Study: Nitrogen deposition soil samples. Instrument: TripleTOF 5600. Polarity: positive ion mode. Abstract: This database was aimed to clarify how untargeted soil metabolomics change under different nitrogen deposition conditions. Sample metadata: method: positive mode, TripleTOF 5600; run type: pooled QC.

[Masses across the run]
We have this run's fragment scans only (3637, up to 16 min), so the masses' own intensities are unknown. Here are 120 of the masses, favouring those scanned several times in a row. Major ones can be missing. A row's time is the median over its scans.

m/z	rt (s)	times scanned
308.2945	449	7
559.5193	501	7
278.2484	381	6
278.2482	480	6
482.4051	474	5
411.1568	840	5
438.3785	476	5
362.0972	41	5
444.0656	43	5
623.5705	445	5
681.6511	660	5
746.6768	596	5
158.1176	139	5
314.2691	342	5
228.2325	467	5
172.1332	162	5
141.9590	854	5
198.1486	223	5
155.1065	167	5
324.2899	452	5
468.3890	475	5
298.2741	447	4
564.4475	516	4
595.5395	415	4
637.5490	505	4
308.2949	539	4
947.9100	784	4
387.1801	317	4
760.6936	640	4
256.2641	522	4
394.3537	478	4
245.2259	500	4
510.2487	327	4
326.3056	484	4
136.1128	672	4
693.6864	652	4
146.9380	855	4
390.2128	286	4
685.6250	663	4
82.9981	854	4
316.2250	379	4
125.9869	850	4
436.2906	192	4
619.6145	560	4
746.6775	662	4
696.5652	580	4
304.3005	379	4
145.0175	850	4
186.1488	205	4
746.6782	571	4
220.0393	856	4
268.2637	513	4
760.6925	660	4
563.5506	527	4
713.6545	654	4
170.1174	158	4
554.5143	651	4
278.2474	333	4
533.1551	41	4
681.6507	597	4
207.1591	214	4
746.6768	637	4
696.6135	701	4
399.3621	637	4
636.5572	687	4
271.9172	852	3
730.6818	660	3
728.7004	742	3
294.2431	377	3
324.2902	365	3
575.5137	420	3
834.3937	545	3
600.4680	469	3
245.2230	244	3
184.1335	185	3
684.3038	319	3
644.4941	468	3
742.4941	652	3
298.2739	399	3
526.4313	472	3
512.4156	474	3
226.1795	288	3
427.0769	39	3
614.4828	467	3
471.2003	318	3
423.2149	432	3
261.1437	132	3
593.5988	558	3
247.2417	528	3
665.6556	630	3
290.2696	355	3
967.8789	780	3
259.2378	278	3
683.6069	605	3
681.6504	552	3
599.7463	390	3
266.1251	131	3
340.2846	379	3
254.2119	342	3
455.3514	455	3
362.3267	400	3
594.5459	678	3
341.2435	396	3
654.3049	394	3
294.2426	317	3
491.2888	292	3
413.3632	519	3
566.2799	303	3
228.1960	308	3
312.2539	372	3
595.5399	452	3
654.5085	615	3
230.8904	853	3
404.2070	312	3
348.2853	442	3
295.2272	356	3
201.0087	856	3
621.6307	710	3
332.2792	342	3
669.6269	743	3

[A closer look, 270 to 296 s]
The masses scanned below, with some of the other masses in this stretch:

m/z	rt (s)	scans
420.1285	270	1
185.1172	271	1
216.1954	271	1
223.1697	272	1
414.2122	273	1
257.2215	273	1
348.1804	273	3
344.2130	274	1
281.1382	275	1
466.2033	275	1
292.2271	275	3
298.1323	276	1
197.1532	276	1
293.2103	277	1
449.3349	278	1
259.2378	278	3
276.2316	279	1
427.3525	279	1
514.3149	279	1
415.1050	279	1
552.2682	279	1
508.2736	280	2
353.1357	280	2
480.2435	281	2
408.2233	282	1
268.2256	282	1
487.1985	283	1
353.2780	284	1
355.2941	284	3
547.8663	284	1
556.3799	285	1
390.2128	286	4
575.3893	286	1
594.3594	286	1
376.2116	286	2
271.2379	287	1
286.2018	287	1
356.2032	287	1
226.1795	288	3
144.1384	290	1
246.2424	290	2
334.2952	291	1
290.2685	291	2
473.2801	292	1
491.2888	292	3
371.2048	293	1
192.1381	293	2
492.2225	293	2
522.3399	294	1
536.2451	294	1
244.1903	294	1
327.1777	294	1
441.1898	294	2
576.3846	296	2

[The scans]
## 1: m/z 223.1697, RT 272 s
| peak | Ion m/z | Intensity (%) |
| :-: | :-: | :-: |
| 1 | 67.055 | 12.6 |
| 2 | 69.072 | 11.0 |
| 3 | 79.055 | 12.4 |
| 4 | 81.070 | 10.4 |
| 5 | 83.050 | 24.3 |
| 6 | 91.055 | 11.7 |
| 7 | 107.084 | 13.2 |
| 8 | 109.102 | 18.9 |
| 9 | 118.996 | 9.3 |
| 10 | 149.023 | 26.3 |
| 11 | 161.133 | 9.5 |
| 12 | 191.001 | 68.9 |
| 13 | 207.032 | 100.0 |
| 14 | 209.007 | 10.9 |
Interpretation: C14H23O2+; most likely C14H22O2 as [M+H]+. No structure assigned. Much of the strong signal is not assigned to this ion.

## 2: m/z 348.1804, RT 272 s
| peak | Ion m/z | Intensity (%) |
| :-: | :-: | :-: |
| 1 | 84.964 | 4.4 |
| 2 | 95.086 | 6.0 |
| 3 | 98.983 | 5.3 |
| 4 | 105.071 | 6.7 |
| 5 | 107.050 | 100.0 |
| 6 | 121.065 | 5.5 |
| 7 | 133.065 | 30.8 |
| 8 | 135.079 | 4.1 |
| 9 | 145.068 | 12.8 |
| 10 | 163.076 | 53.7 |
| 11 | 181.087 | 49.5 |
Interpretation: [M+NH4]+ of C19H22O5; best candidate, uncertain: OCC(O)COc1ccc(Cc2ccc(OCC3CO3)cc2)cc1.
Peak assignments:
95.086 C7H11+
105.071 C8H9+
107.050 C7H7O+
121.065 C8H9O+
133.065 C9H9O+
135.079 C9H11O+
163.076 C10H11O2+
181.087 C10H13O3+
Structure candidates for C19H22O5 [M+NH4]+, most likely first:
OCC(O)COc1ccc(Cc2ccc(OCC3CO3)cc2)cc1 (0.59)
something else (0.41)

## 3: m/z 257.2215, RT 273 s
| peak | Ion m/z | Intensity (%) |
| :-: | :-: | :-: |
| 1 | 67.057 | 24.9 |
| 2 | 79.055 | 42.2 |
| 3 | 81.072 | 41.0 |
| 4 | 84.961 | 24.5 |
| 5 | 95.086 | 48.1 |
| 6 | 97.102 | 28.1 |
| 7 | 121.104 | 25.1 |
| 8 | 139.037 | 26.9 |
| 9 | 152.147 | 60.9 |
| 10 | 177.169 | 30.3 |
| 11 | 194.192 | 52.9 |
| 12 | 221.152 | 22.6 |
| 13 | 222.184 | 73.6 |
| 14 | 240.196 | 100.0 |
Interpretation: Ion formula probably C14H29N2O2+. Another ion of the same compound would help confirm this.

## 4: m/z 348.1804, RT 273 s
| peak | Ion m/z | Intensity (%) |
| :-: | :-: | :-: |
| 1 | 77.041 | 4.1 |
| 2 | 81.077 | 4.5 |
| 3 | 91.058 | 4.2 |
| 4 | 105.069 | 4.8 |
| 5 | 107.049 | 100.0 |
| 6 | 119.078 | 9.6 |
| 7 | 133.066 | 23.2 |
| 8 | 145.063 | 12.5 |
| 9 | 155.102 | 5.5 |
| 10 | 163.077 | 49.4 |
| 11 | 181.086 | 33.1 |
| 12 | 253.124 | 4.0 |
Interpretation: C19H26NO5+; most likely C19H22O5 as [M+NH4]+. No structure assigned. A better scan would help confirm this.
Peak assignments:
105.069 C8H9+
107.049 C7H7O+
133.066 C9H9O+
181.086 C10H13O3+
253.124 C17H17O2+
Structure candidates for C19H22O5 [M+NH4]+, most likely first:
OCC(O)COc1ccc(Cc2ccc(OCC3CO3)cc2)cc1 (0.17)
something else (0.83)

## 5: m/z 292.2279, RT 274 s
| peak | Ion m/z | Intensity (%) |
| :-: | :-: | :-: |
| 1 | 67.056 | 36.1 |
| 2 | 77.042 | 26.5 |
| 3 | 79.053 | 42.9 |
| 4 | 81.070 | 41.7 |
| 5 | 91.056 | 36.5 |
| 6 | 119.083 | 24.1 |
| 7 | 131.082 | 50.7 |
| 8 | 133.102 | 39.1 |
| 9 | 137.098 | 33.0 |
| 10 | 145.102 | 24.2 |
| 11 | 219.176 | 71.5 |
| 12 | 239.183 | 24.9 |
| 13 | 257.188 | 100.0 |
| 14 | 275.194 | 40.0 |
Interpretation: The ion is C18H30NO2+. A better scan would help confirm this.

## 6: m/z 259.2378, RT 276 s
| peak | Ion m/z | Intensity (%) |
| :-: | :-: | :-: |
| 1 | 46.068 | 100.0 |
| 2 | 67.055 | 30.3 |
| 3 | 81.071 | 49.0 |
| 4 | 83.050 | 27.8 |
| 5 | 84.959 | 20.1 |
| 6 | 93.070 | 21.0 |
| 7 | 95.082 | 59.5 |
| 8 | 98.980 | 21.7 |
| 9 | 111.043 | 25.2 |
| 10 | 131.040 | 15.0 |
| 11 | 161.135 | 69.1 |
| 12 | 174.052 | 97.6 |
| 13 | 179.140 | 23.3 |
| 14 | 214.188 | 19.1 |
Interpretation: No confident formula. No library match.

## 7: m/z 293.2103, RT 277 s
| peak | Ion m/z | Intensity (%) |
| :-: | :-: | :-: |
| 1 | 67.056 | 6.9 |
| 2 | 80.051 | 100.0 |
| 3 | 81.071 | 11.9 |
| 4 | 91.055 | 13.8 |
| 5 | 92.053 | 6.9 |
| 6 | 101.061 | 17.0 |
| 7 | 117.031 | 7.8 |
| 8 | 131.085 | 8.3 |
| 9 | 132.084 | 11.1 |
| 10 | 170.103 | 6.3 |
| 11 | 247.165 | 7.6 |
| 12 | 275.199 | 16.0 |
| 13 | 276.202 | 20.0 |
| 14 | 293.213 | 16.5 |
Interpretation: Neutral losses: H2O to 275.199. Fragments with one fitting formula: 91.055 C7H7+, 80.051 C5H6N+, 67.056 C5H7+. No confident formula. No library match.

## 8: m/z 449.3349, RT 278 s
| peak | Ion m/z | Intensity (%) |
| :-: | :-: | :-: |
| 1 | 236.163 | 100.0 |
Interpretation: Formula candidates: C26H45N2O4+, score 0.24. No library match.

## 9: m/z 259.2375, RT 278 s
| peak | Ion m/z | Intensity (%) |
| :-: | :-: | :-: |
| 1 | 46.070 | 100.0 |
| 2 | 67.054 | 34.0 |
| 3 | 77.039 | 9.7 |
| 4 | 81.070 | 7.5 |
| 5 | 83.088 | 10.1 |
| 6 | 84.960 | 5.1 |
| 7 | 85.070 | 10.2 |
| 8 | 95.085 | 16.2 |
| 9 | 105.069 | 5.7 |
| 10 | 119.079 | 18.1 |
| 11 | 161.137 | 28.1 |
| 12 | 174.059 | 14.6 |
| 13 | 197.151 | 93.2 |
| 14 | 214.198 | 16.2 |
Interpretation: No confident formula. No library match.

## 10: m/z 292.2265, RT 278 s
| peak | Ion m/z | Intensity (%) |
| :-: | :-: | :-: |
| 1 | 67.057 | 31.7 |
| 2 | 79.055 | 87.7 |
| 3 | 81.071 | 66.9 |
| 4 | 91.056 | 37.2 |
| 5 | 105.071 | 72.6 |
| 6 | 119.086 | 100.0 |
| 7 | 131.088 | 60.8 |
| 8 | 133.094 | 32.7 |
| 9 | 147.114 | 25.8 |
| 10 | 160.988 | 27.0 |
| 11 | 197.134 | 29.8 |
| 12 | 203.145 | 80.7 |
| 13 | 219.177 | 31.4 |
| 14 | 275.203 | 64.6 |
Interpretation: The ion is C18H30NO2+.

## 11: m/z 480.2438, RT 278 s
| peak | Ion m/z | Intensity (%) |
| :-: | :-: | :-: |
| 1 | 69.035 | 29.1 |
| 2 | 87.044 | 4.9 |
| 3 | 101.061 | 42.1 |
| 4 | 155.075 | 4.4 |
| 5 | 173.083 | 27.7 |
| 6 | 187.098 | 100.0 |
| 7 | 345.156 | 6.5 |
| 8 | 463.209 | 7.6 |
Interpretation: The ion is C21H38NO11+. A better scan would help confirm this.
Peak assignments:
87.044 C4H7O2+
101.061 C5H9O2+
173.083 C11H11NO+•
187.098 C12H13NO+•
345.156 C16H25O8+

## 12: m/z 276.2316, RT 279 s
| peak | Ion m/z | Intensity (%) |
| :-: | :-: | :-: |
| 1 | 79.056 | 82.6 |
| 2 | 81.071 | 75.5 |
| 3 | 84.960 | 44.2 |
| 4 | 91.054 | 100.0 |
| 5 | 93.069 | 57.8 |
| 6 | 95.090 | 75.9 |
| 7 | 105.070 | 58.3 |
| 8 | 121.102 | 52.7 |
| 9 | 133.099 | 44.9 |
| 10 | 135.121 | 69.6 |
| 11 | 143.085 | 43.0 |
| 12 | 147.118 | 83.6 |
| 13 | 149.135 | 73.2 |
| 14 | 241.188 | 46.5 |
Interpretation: Fragments with one fitting formula: 147.118 C11H15+, 121.102 C9H13+, 105.070 C8H9+, 91.054 C7H7+, 81.071 C6H9+. Commonly read as 91.054 (benzyl or tropylium), though other structures fit. No confident formula. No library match.

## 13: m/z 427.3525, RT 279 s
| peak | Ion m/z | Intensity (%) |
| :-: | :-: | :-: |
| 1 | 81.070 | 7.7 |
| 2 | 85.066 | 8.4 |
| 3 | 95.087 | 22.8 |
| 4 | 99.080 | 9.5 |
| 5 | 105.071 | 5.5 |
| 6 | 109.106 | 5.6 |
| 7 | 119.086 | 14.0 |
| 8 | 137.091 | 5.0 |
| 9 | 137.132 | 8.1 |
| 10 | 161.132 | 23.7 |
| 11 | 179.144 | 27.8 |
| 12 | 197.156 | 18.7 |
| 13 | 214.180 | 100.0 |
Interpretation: Ion formula probably C24H47N2O4+.
Peak assignments:
81.070 C6H9+
85.066 C5H9O+
95.087 C7H11+
99.080 C6H11O+
105.071 C8H9+
119.086 C9H11+
137.091 C4H13N2O3+
137.132 C10H17+
161.132 C12H17+
179.144 C12H19O+
214.180 C12H24NO2+

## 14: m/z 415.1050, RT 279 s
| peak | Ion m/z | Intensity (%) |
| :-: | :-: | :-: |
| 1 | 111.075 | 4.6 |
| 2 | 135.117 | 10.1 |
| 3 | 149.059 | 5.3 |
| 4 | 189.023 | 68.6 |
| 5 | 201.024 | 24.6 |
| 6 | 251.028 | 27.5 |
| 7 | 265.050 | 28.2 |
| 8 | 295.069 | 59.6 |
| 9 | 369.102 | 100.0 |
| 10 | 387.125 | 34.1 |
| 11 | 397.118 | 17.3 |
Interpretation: [M+H]+ of C21H19ClN2O5; best candidate, uncertain: CC1(C(=O)O)NC(c2cc(Cl)ccc2O)C2C(=O)N(Cc3ccccc3)C(=O)C21. A better scan would help confirm this.
Peak assignments:
135.117 C10H15+
149.059 C9H9O2+
189.023 C10H6ClN2+
251.028 C16H8ClO+
265.050 C16H9O4+
369.102 C20H18ClN2O3+ (loss of CH2O2)
Structure candidates for C21H19ClN2O5 [M+H]+, most likely first:
CC1(C(=O)O)NC(c2cc(Cl)ccc2O)C2C(=O)N(Cc3ccccc3)C(=O)C21 (0.54)
something else (0.46)

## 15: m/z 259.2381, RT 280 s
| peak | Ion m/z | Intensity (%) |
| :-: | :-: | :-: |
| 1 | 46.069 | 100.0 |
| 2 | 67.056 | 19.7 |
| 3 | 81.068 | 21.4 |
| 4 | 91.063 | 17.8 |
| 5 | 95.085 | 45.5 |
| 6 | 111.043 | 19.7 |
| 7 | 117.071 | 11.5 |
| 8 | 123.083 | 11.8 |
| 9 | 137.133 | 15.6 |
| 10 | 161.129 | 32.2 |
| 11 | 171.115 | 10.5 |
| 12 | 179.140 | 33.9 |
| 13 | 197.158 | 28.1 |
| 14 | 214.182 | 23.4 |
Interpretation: Fragments with one fitting formula: 137.133 C10H17+, 95.085 C7H11+. No confident formula. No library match.

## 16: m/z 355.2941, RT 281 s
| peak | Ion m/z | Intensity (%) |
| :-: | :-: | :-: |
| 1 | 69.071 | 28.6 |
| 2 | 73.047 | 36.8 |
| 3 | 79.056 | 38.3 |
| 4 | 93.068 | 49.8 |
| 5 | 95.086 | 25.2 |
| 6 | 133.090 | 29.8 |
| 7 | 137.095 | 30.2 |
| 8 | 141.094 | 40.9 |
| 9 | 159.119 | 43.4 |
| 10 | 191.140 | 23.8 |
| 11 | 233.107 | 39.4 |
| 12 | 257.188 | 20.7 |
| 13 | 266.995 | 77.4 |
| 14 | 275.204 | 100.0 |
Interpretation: Fragments with one fitting formula: 95.086 C7H11+. No confident formula. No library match.

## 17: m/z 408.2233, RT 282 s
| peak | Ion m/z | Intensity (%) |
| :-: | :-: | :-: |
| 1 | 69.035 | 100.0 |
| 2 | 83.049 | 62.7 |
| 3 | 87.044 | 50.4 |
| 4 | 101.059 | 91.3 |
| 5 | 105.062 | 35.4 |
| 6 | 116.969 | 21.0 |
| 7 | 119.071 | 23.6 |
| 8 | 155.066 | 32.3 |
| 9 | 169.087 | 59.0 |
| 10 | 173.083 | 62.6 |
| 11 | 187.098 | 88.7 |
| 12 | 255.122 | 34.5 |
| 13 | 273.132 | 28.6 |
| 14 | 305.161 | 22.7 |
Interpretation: The ion is C18H34NO9+. Likely class: Carboxylic acids and derivatives.
Peak assignments:
83.049 C5H7O+
87.044 C4H7O2+
101.059 C5H9O2+
119.071 C5H11O3+
169.087 C9H13O3+
173.083 C11H11NO+•
187.098 C12H13NO+•
273.132 C13H21O6+
305.161 C14H25O7+

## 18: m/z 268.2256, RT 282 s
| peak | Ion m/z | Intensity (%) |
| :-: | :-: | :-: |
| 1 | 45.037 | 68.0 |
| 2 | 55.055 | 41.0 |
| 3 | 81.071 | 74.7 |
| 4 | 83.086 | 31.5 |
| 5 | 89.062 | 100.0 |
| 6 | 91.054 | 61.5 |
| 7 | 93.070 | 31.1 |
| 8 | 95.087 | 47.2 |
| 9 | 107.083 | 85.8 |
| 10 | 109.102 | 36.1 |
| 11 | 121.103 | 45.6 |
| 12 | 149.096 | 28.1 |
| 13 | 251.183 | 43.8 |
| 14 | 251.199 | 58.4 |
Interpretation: Ion formula probably C16H30NO2+. Much of the strong signal is not assigned to this ion.

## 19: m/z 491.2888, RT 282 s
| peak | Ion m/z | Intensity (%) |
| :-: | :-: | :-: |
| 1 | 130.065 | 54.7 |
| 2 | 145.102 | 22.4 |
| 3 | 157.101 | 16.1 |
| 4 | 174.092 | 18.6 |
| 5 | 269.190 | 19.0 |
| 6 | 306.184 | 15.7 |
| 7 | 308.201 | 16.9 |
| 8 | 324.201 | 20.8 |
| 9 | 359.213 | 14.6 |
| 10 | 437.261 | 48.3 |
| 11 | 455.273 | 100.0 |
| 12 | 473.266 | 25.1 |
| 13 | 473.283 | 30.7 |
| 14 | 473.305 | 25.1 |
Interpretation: C30H39N2O4+; most likely C30H38N2O4 as [M+H]+. No structure assigned.
Peak assignments:
130.065 C9H8N+
145.102 C11H13+
157.101 C12H13+
174.092 C11H12NO+
269.190 C19H25O+
308.201 C21H26NO+
359.213 C24H27N2O+
437.261 C30H33N2O+ (loss of 3 H2O)
455.273 C30H35N2O2+ (loss of 2 H2O)
473.283 C30H37N2O3+ (loss of H2O)

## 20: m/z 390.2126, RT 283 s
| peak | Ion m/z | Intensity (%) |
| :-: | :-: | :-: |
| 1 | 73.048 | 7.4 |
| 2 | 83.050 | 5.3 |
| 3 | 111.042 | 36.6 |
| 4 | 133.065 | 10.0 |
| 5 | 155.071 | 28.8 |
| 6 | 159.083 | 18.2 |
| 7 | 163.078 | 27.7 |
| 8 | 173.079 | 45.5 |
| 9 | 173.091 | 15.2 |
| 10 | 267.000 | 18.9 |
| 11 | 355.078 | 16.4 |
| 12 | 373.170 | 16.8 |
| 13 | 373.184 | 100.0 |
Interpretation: The ion is C18H32NO8+. A better scan would help confirm this.

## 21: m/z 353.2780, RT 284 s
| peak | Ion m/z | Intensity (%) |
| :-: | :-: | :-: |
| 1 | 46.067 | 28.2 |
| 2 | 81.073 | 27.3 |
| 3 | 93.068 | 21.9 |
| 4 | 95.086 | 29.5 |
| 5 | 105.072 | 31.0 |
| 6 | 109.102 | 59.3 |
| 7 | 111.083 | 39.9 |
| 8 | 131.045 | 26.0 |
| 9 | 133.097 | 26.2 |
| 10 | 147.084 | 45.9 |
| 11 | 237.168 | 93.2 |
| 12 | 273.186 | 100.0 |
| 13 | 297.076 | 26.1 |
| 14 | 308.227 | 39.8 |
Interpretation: Fragments with one fitting formula: 109.102 C8H13+, 95.086 C7H11+. No confident formula. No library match.

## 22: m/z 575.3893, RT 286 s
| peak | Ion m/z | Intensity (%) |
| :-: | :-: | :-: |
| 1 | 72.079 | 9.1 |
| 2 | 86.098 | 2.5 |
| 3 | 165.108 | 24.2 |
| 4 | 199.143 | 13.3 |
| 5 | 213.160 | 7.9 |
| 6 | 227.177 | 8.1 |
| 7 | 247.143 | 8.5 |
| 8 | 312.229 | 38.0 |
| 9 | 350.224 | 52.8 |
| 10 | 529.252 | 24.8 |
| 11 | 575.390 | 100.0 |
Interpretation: Ion formula probably C30H51N6O5+. A better scan would help confirm this.
Peak assignments:
213.160 C11H21N2O2+
227.177 C12H23N2O2+
312.229 C16H30N3O3+
350.224 C24H30O2+•
575.390 C30H51N6O5+ (precursor)

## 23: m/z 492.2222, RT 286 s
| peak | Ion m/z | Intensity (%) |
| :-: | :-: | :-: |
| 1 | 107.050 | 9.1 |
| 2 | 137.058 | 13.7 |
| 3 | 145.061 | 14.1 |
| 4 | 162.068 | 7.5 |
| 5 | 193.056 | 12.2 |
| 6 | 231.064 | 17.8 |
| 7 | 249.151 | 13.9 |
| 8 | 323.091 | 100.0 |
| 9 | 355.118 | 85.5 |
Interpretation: C25H34NO9+; most likely C25H30O9 as [M+NH4]+. No structure assigned. Much of the strong signal is not assigned to this ion.

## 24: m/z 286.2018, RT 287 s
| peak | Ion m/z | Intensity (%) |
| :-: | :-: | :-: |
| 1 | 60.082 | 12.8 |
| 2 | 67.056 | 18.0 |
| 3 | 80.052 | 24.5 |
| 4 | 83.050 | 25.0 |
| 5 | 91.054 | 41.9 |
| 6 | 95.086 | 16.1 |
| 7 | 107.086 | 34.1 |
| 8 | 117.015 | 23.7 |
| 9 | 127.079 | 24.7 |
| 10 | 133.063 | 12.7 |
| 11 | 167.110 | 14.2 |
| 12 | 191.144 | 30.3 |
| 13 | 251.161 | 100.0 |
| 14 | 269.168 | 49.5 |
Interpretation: Ion formula probably C15H28NO4+. A better scan would help confirm this.

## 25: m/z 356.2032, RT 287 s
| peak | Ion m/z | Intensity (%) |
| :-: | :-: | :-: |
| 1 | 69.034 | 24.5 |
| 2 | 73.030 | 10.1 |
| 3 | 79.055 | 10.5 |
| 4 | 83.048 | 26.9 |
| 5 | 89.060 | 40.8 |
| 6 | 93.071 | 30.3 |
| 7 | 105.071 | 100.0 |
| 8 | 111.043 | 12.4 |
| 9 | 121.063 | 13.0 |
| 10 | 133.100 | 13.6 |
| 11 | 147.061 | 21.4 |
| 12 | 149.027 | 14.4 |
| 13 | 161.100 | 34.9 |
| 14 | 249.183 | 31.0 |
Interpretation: Fragments with one fitting formula: 89.060 C4H9O2+, 79.055 C6H7+. Commonly read as 89.060 (polyethylene glycol unit), though other structures fit. No confident formula. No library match.

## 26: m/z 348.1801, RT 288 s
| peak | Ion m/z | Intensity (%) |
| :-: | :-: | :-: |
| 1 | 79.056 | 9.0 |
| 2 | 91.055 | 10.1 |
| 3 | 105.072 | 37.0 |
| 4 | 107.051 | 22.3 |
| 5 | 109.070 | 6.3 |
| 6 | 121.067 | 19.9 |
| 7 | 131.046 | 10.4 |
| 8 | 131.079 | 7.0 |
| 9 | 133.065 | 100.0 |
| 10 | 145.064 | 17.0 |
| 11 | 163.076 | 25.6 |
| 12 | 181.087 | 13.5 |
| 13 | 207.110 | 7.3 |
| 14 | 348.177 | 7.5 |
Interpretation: C19H26NO5+; most likely C19H22O5 as [M+NH4]+. No structure assigned.
Peak assignments:
91.055 C7H7+
133.065 C9H9O+
145.064 C10H9O+
163.076 C10H11O2+
181.087 C10H13O3+
348.177 C19H26NO5+ (precursor)
Structure candidates for C19H22O5 [M+NH4]+, most likely first:
OCC(O)COc1ccc(Cc2ccc(OCC3CO3)cc2)cc1 (0.18)
OCC(O)COc1ccccc1Cc1ccccc1OCC1CO1 (0.06)
OCC(O)COc1ccccc1Cc1ccc(OCC2CO2)cc1 (0.05)
something else (0.71)

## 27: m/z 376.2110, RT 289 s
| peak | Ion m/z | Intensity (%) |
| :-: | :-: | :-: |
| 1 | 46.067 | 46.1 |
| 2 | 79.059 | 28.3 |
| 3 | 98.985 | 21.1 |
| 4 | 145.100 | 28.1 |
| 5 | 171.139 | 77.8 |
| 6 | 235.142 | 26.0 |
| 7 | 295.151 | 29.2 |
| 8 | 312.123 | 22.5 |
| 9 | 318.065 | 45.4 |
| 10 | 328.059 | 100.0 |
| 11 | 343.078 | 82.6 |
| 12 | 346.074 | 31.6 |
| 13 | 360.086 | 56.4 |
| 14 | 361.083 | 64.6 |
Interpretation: No confident formula. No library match.

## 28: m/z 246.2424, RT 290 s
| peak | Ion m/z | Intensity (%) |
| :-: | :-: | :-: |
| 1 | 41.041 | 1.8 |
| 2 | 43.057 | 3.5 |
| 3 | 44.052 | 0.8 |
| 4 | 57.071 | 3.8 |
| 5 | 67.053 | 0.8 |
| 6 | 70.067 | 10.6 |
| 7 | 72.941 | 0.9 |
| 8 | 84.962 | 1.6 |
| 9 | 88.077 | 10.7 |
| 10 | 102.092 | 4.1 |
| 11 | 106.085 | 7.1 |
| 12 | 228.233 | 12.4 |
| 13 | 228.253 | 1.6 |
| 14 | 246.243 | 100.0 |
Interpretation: The ion is C14H32NO2+. A better scan would help confirm this.

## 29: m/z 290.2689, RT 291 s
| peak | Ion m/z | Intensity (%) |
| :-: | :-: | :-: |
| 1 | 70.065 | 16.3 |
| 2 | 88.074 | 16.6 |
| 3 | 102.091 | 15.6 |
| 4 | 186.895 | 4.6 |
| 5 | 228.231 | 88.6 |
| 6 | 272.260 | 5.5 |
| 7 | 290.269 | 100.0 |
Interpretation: The ion is C16H36NO3+. A better scan would help confirm this.

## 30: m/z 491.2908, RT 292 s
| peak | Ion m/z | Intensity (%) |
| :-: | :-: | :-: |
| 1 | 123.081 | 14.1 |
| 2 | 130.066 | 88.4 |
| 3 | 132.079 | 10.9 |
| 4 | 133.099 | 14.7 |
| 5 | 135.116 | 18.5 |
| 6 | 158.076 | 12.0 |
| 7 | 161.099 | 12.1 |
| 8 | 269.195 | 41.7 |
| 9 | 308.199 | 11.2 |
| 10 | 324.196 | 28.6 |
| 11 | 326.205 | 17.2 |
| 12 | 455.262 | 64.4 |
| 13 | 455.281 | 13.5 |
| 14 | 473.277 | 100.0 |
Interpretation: C30H39N2O4+; most likely C30H38N2O4 as [M+H]+. No structure assigned. A better scan would help confirm this.
Peak assignments:
123.081 C8H11O+
130.066 C9H8N+
135.116 C10H15+
324.196 C21H26NO2+
326.205 C25H26+•
473.277 C30H37N2O3+ (loss of H2O)

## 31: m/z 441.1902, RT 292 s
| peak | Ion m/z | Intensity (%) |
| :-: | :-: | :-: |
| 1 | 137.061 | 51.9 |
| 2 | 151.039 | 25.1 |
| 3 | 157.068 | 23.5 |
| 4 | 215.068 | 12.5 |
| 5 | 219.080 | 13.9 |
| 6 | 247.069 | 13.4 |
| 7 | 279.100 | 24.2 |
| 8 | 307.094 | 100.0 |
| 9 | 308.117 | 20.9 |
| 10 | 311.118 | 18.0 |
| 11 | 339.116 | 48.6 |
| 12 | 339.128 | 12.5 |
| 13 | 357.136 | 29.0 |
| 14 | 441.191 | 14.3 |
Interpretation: Ion formula probably C25H29O7+. A better scan would help confirm this.

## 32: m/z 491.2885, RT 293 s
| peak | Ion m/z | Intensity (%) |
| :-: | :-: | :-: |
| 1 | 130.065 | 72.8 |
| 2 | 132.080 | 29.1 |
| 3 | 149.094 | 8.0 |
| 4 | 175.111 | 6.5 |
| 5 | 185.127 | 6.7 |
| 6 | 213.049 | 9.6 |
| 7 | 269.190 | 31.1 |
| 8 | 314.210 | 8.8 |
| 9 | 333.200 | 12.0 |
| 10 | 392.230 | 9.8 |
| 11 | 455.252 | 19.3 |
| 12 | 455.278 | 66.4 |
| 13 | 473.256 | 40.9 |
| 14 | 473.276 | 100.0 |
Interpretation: Ion formula probably C30H39N2O4+. A better scan would help confirm this.

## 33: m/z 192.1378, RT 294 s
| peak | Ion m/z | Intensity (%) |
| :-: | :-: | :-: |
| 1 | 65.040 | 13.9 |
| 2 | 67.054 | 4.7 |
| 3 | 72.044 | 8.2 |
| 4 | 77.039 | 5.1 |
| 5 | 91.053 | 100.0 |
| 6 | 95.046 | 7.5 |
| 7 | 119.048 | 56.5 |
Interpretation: The ion is C12H18NO+.

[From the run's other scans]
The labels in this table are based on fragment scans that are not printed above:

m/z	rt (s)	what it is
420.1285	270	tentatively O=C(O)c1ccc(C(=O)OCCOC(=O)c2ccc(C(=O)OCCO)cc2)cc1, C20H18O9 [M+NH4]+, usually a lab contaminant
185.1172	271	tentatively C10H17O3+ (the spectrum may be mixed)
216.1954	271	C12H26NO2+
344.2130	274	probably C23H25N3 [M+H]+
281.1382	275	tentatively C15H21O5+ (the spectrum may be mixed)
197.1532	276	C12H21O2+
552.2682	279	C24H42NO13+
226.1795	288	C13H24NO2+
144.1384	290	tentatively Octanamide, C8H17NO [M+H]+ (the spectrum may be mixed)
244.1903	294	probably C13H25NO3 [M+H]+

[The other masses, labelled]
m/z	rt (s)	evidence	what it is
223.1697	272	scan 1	probably C14H22O2 [M+H]+ (the spectrum may be mixed)
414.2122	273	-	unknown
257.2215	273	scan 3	tentatively C14H29N2O2+
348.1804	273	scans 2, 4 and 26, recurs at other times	tentatively OCC(O)COc1ccc(Cc2ccc(OCC3CO3)cc2)cc1, C19H22O5 [M+NH4]+ (perhaps background, or a peak's tail)
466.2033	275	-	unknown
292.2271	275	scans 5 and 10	probably C18H30NO2+
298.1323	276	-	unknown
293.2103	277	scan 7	unknown
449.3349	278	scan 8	unknown
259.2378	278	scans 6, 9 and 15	unknown
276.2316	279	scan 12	unknown
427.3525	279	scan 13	tentatively C24H47N2O4+
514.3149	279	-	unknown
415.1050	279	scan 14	tentatively CC1(C(=O)O)NC(c2cc(Cl)ccc2O)C2C(=O)N(Cc3ccccc3)C(=O)C21, C21H19ClN2O5 [M+H]+
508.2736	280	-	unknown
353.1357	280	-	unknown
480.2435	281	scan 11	probably C21H38NO11+
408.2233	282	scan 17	C18H34NO9+
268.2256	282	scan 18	tentatively C16H30NO2+ (the spectrum may be mixed)
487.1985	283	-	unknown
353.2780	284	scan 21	unknown
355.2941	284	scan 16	unknown
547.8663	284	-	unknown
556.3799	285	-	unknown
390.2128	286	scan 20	probably C18H32NO8+
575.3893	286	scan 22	tentatively C30H51N6O5+
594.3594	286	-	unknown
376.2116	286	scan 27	unknown
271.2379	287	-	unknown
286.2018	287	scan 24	tentatively C15H28NO4+
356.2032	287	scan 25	unknown
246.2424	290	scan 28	probably C14H32NO2+
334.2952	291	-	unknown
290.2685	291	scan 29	probably C16H36NO3+
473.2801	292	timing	probably [M+H-H2O]+ of the molecule that gives 491.2888 (C30H38N2O4)
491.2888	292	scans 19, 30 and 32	probably C30H38N2O4 [M+H]+
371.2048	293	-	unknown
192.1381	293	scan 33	probably C12H18NO+
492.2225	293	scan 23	probably C25H30O9 [M+NH4]+ (the spectrum may be mixed)
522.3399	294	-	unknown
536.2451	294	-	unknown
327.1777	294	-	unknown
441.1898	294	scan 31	tentatively C25H29O7+
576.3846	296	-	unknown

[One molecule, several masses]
- At 292 s, 2 masses probably come from one molecule, C30H38N2O4: 491.2888 [M+H]+ and 473.2801 [M+H-H2O]+.